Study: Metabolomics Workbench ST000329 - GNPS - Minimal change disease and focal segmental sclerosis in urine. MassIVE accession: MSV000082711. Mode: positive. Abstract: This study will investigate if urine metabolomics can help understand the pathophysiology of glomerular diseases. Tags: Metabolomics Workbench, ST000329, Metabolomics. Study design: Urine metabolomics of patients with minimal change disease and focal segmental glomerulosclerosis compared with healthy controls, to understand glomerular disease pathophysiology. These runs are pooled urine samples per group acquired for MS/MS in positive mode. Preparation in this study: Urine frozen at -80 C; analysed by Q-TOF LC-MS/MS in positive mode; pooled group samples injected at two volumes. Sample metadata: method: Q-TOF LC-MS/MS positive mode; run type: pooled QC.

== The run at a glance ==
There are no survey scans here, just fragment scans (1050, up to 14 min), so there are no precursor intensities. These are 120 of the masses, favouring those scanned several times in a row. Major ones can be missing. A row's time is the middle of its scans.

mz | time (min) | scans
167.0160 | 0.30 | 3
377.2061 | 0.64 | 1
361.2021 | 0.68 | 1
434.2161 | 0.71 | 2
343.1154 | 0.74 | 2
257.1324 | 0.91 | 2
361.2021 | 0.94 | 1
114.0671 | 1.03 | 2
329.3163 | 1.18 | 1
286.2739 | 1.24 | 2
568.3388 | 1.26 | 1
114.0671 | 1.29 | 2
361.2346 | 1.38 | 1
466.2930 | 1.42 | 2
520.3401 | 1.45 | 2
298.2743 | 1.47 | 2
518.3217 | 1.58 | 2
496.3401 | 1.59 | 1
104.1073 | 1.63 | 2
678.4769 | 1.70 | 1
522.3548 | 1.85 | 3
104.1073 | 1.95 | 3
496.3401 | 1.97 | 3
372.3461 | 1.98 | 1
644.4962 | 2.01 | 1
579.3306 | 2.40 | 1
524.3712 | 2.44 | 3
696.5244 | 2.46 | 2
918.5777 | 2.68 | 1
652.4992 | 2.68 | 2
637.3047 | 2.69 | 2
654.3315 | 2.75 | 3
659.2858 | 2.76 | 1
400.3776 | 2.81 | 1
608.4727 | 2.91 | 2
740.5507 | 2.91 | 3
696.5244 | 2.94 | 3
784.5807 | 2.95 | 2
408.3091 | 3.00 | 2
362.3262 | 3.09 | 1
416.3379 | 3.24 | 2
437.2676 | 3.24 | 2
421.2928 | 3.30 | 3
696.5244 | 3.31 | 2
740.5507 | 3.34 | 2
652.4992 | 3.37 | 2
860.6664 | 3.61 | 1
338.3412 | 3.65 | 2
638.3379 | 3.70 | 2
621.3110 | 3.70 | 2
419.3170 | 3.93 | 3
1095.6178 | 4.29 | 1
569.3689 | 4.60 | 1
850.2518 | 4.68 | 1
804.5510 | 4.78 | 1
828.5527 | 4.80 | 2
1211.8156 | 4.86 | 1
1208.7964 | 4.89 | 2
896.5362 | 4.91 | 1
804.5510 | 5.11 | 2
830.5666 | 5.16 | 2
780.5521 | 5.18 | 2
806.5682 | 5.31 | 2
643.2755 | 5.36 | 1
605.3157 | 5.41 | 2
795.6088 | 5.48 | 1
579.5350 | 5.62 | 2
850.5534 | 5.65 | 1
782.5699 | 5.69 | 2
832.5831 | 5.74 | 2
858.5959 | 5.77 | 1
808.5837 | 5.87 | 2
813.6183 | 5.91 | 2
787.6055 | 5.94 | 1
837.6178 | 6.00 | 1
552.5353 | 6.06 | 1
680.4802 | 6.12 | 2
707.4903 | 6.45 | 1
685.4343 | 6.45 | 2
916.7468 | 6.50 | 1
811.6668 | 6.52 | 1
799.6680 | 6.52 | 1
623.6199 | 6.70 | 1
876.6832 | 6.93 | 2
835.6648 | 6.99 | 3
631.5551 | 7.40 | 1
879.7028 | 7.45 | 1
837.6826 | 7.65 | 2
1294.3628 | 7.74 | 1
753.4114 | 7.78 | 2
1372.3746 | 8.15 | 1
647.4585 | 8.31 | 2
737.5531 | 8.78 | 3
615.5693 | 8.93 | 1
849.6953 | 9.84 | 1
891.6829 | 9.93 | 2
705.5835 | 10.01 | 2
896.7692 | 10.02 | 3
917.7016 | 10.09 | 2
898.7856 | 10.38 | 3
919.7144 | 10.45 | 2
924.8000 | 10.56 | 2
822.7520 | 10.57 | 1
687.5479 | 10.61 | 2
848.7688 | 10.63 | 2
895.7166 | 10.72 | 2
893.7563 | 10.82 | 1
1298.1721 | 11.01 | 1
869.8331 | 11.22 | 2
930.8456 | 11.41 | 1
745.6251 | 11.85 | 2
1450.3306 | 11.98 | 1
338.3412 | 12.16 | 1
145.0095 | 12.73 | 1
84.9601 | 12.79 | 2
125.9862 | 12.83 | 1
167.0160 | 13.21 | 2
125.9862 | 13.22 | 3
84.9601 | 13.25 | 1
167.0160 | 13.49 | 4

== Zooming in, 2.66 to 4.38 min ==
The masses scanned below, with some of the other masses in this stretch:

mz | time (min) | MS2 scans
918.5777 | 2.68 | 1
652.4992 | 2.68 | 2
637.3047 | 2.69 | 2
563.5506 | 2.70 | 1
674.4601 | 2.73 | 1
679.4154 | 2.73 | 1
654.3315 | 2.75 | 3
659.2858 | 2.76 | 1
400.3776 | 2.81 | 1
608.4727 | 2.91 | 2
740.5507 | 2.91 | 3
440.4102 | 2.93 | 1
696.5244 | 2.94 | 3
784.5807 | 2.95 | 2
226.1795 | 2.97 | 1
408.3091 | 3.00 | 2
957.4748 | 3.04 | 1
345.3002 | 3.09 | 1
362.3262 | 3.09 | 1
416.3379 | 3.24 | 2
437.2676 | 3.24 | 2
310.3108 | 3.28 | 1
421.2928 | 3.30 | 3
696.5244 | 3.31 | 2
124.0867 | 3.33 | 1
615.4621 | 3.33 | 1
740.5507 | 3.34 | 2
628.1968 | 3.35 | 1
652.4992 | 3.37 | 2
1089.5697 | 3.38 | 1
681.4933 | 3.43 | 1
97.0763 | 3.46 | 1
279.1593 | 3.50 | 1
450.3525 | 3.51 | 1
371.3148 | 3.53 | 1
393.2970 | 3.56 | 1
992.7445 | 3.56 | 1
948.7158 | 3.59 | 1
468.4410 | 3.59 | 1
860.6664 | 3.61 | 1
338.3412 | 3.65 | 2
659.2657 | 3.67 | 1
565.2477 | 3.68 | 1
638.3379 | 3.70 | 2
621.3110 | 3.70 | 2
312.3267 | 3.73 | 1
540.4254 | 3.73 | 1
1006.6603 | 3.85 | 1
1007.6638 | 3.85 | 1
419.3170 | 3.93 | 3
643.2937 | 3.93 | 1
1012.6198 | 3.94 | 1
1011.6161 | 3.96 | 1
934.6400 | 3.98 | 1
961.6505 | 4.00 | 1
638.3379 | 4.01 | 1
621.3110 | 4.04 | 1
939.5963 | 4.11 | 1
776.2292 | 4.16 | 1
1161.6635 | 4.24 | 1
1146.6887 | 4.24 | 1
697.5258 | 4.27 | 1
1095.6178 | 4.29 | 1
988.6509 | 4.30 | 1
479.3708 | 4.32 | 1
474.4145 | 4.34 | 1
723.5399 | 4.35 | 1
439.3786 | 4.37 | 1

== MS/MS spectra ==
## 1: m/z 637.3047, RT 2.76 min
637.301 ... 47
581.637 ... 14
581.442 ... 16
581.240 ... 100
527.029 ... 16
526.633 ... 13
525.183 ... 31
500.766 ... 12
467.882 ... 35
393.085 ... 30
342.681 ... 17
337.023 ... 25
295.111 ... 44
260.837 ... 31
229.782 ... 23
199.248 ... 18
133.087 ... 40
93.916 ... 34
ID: Ion formula probably C33H51O8P2+. Another ion of the same compound would help confirm this. Much of the strong signal is not assigned to this ion.

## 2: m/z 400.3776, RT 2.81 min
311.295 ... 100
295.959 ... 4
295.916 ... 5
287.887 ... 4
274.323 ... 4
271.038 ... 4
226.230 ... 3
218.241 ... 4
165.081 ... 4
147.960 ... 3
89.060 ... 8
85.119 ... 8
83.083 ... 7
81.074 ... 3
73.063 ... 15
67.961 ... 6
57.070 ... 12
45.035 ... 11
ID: Ion formula probably C24H50NO3+.
Assigned peaks:
- 311.295 C20H39O2+ loss of C4H11NO
- 57.070 C4H9+

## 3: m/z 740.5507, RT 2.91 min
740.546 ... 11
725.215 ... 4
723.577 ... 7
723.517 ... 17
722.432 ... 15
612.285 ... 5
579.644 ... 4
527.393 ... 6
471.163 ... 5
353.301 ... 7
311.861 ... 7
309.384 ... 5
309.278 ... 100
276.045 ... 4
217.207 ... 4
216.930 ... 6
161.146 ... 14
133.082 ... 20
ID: Ion formula probably C38H78NO12+. This scan alone may not settle the call.
Assigned peaks:
- 740.546 C38H78NO12+ (precursor)
- 309.278 C20H37O2+

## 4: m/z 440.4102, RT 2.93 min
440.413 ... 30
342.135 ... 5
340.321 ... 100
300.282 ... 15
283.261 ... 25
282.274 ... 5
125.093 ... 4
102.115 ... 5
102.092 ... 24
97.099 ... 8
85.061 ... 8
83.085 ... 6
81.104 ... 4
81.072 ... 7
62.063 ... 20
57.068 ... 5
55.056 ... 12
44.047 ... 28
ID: Ranked ion formulas (unconfirmed): C27H54NO3+, score 0.28. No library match.

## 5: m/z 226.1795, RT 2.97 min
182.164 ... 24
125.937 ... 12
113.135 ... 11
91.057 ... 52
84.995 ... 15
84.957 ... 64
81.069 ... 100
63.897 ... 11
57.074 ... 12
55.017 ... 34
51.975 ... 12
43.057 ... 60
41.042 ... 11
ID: Composition C13H24NO2+; not identified further. This scan alone may not settle the call. Much of the strong signal is not assigned to this ion.

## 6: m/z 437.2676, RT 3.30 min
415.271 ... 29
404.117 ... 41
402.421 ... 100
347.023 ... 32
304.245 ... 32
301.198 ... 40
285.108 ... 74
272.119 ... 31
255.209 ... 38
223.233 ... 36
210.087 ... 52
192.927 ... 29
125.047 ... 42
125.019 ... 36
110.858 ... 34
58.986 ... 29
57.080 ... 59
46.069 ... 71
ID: Ion formula probably C23H42KO5+. Another ion of the same compound would help confirm this. Much of the strong signal is not assigned to this ion.

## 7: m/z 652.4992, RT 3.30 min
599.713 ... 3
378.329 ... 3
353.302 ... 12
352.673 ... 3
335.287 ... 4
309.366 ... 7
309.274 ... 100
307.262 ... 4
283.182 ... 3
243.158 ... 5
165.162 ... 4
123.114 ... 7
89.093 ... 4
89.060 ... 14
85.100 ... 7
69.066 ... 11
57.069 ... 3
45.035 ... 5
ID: Ion formula probably C34H70NO10+. Much of the strong signal is not assigned to this ion.

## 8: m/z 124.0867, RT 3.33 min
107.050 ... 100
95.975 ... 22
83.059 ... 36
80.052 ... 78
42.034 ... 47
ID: Composition C6H10N3+; not identified further. Much of the strong signal is not assigned to this ion.

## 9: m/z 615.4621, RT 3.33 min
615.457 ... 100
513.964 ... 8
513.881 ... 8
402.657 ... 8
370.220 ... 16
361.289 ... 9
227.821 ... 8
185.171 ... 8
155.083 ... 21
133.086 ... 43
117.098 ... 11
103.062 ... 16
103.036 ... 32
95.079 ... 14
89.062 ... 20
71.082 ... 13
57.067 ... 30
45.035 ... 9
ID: Ion formula probably C38H63O6+. Much of the strong signal is not assigned to this ion.

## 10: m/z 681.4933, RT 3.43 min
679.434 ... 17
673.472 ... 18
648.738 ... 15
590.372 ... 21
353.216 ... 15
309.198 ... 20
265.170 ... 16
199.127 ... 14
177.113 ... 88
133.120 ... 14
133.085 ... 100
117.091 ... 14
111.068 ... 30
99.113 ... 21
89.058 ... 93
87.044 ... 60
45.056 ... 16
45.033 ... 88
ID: Formula: undetermined. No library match.

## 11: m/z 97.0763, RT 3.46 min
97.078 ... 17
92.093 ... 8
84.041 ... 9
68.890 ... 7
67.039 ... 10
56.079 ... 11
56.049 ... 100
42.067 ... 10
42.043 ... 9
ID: Ion formula probably C5H9N2+.
Assigned peaks:
- 56.049 C3H6N+ loss of C2H3N

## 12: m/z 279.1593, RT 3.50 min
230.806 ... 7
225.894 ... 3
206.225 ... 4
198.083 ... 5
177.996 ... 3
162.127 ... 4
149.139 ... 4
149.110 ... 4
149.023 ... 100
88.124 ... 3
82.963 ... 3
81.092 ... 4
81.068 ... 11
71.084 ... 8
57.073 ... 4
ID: Likely formula C16H22O4 ([M+H]+, ion C16H23O4+).
Structure candidates for C16H22O4 [M+H]+, most likely first:
- Dibutyl phthalate, CCCCOC(=O)c1ccccc1C(=O)OCCCC 21%
- Diisobutyl phthalate, CC(C)COC(=O)c1ccccc1C(=O)OCC(C)C 9%
- MEHP, CCCCC(CC)COC(=O)c1ccccc1C(=O)O 9%
- Octyl hydrogen phthalate, CCCCCCCCOC(=O)c1ccccc1C(=O)O 8%
- 2-Methyl butyl propyl phthalate, CCCOC(=O)c1ccccc1C(=O)OCC(C)CC 4%
- none of these 49%
Assigned peaks:
- 149.023 C8H5O3+

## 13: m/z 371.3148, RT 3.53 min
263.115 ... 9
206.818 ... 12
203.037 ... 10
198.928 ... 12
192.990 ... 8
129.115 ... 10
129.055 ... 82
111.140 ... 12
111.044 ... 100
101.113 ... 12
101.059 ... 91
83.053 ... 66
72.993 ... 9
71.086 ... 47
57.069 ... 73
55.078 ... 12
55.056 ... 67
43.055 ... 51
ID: Composition C22H43O4+; not identified further.
Assigned peaks:
- 129.055 C6H9O3+
- 111.044 C6H7O2+
- 101.059 C5H9O2+
- 71.086 C5H11+
- 57.069 C4H9+
- 43.055 C3H7+

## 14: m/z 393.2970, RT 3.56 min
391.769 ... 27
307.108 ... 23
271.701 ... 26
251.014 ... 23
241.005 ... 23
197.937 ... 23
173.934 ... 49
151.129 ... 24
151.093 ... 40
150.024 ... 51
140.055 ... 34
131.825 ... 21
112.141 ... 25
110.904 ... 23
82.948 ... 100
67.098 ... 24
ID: Composition C22H42NaO4+; not identified further. Another ion of the same compound would help confirm this. Much of the strong signal is not assigned to this ion.

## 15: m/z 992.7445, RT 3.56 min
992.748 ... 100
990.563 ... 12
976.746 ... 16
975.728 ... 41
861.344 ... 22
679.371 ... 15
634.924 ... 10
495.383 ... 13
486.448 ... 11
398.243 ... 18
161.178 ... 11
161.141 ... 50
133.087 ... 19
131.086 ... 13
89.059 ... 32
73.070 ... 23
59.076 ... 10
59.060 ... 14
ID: Formula: undetermined. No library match.

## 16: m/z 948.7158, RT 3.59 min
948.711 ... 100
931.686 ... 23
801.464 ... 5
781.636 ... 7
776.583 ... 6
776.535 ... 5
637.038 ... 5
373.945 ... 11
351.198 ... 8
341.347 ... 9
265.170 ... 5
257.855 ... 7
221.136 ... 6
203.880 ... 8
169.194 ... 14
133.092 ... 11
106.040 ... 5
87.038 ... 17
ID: Mass differences fit NH3 to 931.686. Formula: undetermined. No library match.

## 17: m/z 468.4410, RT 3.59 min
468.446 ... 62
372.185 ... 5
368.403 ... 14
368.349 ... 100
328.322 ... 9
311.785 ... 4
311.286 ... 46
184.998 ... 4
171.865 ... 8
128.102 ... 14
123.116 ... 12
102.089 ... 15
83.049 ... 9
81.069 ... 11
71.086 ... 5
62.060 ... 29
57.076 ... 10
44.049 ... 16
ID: Formula: undetermined. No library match.

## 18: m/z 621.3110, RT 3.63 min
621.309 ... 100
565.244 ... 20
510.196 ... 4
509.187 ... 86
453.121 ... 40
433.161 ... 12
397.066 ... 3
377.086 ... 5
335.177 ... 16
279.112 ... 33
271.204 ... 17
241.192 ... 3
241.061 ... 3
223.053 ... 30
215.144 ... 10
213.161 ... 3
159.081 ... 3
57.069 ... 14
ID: Likely formula C33H50O7P2 ([M+H]+, ion C33H51O7P2+).
Assigned peaks:
- 621.309 C33H51O7P2+ (precursor)
- 565.244 C29H43O7P2+ loss of C4H8
- 453.121 C21H27O7P2+
- 279.112 C8H25O6P2+
- 271.204 C19H27O+
- 57.069 C4H9+

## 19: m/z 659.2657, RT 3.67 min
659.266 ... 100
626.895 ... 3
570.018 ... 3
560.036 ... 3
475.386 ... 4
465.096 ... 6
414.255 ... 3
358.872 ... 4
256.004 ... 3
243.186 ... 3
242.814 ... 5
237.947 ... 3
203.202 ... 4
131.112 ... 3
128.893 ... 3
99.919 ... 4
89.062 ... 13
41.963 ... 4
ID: Appears at about the same time as scan 18, and the two masses fit one molecule, C33H50O7P2, as [M+H]+ there and [M+K]+ here. That would make the ion C33H50KO7P2+.

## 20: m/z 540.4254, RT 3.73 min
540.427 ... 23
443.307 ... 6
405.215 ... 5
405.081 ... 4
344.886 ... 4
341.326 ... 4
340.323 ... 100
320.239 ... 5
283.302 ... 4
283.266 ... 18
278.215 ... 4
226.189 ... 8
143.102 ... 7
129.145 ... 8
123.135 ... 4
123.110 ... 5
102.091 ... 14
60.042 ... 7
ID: Ion formula probably C31H58NO6+.

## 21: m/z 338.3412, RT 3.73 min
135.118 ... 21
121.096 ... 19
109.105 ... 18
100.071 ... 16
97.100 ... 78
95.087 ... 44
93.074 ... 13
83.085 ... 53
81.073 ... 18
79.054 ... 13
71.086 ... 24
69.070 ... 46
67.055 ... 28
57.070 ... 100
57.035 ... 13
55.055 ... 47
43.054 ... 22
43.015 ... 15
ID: Composition C22H44NO+; not identified further.
Assigned peaks:
- 97.100 C7H13+
- 83.085 C6H11+
- 79.054 C6H7+
- 71.086 C5H11+
- 69.070 C5H9+
- 67.055 C5H7+
- 57.070 C4H9+
- 55.055 C4H7+
- 43.054 C3H7+

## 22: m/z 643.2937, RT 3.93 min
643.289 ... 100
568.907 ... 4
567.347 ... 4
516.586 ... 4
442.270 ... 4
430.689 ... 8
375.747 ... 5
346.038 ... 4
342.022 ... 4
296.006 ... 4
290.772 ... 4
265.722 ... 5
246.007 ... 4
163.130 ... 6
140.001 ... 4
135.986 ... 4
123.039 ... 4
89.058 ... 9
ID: Composition C33H50NaO7P2+; not identified further. Another ion of the same compound would help confirm this.

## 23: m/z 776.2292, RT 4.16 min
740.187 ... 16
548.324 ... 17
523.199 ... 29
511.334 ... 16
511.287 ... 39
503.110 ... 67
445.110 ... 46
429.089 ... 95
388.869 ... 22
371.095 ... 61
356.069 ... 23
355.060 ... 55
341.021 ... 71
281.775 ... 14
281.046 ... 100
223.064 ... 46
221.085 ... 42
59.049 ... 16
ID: Reads as siloxane background ion. This scan alone may not settle the call.

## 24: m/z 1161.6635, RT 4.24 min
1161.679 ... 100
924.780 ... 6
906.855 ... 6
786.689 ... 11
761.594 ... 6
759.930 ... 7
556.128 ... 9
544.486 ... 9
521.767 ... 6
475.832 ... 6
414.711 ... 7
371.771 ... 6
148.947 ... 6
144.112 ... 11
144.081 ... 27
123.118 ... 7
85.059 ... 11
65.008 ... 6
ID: Formula: undetermined. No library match.

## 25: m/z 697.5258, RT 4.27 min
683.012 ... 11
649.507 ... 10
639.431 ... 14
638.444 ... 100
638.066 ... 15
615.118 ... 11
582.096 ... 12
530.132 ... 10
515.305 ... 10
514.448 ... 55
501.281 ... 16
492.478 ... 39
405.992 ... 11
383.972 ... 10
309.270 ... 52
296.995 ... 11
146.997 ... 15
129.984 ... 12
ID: Ion formula probably C37H75N2NaO6P+.

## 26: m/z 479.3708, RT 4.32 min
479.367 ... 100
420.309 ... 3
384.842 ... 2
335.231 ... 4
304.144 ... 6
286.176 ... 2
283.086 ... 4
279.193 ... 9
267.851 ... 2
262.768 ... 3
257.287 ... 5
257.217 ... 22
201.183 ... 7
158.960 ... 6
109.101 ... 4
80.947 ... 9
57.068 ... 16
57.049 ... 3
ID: Composition C27H52NaO5+; not identified further. Another ion of the same compound would help confirm this.

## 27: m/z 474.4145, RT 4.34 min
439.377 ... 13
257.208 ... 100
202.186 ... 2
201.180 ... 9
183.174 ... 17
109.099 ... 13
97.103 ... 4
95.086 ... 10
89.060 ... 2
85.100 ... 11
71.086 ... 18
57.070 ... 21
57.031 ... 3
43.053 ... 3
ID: [M+NH4]+ of DG 12:0_12:0, C27H52O5 (rule-based lipid annotation).
Assigned peaks:
- 439.377 C27H51O4+ loss of H2O + NH3
- 183.174 C12H23O+
- 95.086 C7H11+
- 85.100 C6H13+
- 71.086 C5H11+
- 57.070 C4H9+

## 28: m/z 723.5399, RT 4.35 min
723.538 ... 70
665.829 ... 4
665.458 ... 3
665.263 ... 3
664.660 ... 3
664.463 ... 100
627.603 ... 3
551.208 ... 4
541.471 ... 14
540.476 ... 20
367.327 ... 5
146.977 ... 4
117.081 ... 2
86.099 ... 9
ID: Probably SM 34:2;O2, C39H77N2O6P, as [M+Na]+.
Assigned peaks:
- 723.538 C39H77N2NaO6P+ (precursor)
- 664.463 C36H68NNaO6P+ loss of C3H9N
- 367.327 C20H44N2NaO2+

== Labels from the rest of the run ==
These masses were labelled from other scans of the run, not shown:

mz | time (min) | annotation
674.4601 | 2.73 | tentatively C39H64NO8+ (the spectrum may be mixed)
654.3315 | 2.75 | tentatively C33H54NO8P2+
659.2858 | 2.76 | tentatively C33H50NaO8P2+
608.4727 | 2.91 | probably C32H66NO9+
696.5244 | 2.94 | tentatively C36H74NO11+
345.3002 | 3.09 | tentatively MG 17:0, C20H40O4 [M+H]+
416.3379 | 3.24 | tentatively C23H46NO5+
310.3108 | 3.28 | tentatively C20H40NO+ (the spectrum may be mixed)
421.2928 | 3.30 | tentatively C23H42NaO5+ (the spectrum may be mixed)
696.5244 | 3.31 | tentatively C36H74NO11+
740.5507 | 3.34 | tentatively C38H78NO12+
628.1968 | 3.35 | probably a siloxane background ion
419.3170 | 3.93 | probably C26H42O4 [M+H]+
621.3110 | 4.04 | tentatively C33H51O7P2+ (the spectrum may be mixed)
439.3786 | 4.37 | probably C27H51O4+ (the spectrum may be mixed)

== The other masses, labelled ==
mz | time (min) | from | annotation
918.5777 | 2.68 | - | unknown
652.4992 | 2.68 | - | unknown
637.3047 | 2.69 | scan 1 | tentatively C33H51O8P2+ (the spectrum may be mixed)
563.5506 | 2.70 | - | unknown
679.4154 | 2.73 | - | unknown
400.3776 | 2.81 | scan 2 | tentatively C24H50NO3+
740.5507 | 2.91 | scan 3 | tentatively C38H78NO12+
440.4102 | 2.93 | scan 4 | unknown
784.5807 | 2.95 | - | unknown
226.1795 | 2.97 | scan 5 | probably C13H24NO2+ (the spectrum may be mixed)
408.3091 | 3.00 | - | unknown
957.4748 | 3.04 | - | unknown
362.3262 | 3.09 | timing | probably [M+NH4]+ of the molecule that gives 345.3002 (tentatively MG 17:0)
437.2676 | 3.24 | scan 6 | tentatively C23H42KO5+ (the spectrum may be mixed)
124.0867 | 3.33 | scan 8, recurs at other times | probably C6H10N3+ (the spectrum may be mixed) (perhaps background, or a peak's tail)
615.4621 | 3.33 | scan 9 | tentatively C38H63O6+ (the spectrum may be mixed)
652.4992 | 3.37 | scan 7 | tentatively C34H70NO10+ (the spectrum may be mixed)
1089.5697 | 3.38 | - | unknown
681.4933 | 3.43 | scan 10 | unknown
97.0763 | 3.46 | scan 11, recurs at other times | tentatively C5H9N2+ (perhaps background, or a peak's tail)
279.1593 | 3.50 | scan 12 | probably C16H22O4 [M+H]+
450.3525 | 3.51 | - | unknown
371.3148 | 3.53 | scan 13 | C22H43O4+
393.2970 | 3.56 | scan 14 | probably C22H42NaO4+ (the spectrum may be mixed)
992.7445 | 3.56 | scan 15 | unknown
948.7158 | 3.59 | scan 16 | unknown
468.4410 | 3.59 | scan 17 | unknown
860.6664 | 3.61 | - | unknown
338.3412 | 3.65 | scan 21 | C22H44NO+
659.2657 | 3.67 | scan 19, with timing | probably [M+K]+ of the molecule that gives 621.3110 (C33H50O7P2)
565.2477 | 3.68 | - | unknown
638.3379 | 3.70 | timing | probably [M+NH4]+ of the molecule that gives 621.3110 (C33H50O7P2)
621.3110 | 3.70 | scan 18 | probably C33H50O7P2 [M+H]+
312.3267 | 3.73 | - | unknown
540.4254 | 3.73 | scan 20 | tentatively C31H58NO6+
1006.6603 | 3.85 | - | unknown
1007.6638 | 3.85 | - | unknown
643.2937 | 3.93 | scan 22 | probably C33H50NaO7P2+
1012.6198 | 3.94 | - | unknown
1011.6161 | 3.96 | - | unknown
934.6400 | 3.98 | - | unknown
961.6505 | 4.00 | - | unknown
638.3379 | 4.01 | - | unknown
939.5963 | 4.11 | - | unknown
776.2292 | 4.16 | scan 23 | probably a siloxane background ion
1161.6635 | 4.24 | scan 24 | unknown
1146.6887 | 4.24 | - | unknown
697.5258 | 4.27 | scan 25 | tentatively C37H75N2NaO6P+
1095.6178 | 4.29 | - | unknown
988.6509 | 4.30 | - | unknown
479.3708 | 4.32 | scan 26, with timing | probably [M+Na]+ of the molecule that gives 474.4145 (DG 12:0_12:0)
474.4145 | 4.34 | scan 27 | DG 12:0_12:0, C27H52O5 [M+NH4]+
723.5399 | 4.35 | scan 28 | likely SM 34:2;O2, C39H77N2O6P [M+Na]+

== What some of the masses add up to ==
- At 3.09 min, 2 masses probably come from one molecule, tentatively MG 17:0 (C20H40O4): 345.3002 [M+H]+ and 362.3262 [M+NH4]+.
- At 3.70 min, 3 masses probably come from one molecule, C33H50O7P2: 621.3110 [M+H]+, 638.3379 [M+NH4]+ and 659.2657 [M+K]+.
- At 4.34 min, 2 masses probably come from one molecule, DG 12:0_12:0 (C27H52O5): 474.4145 [M+NH4]+ and 479.3708 [M+Na]+.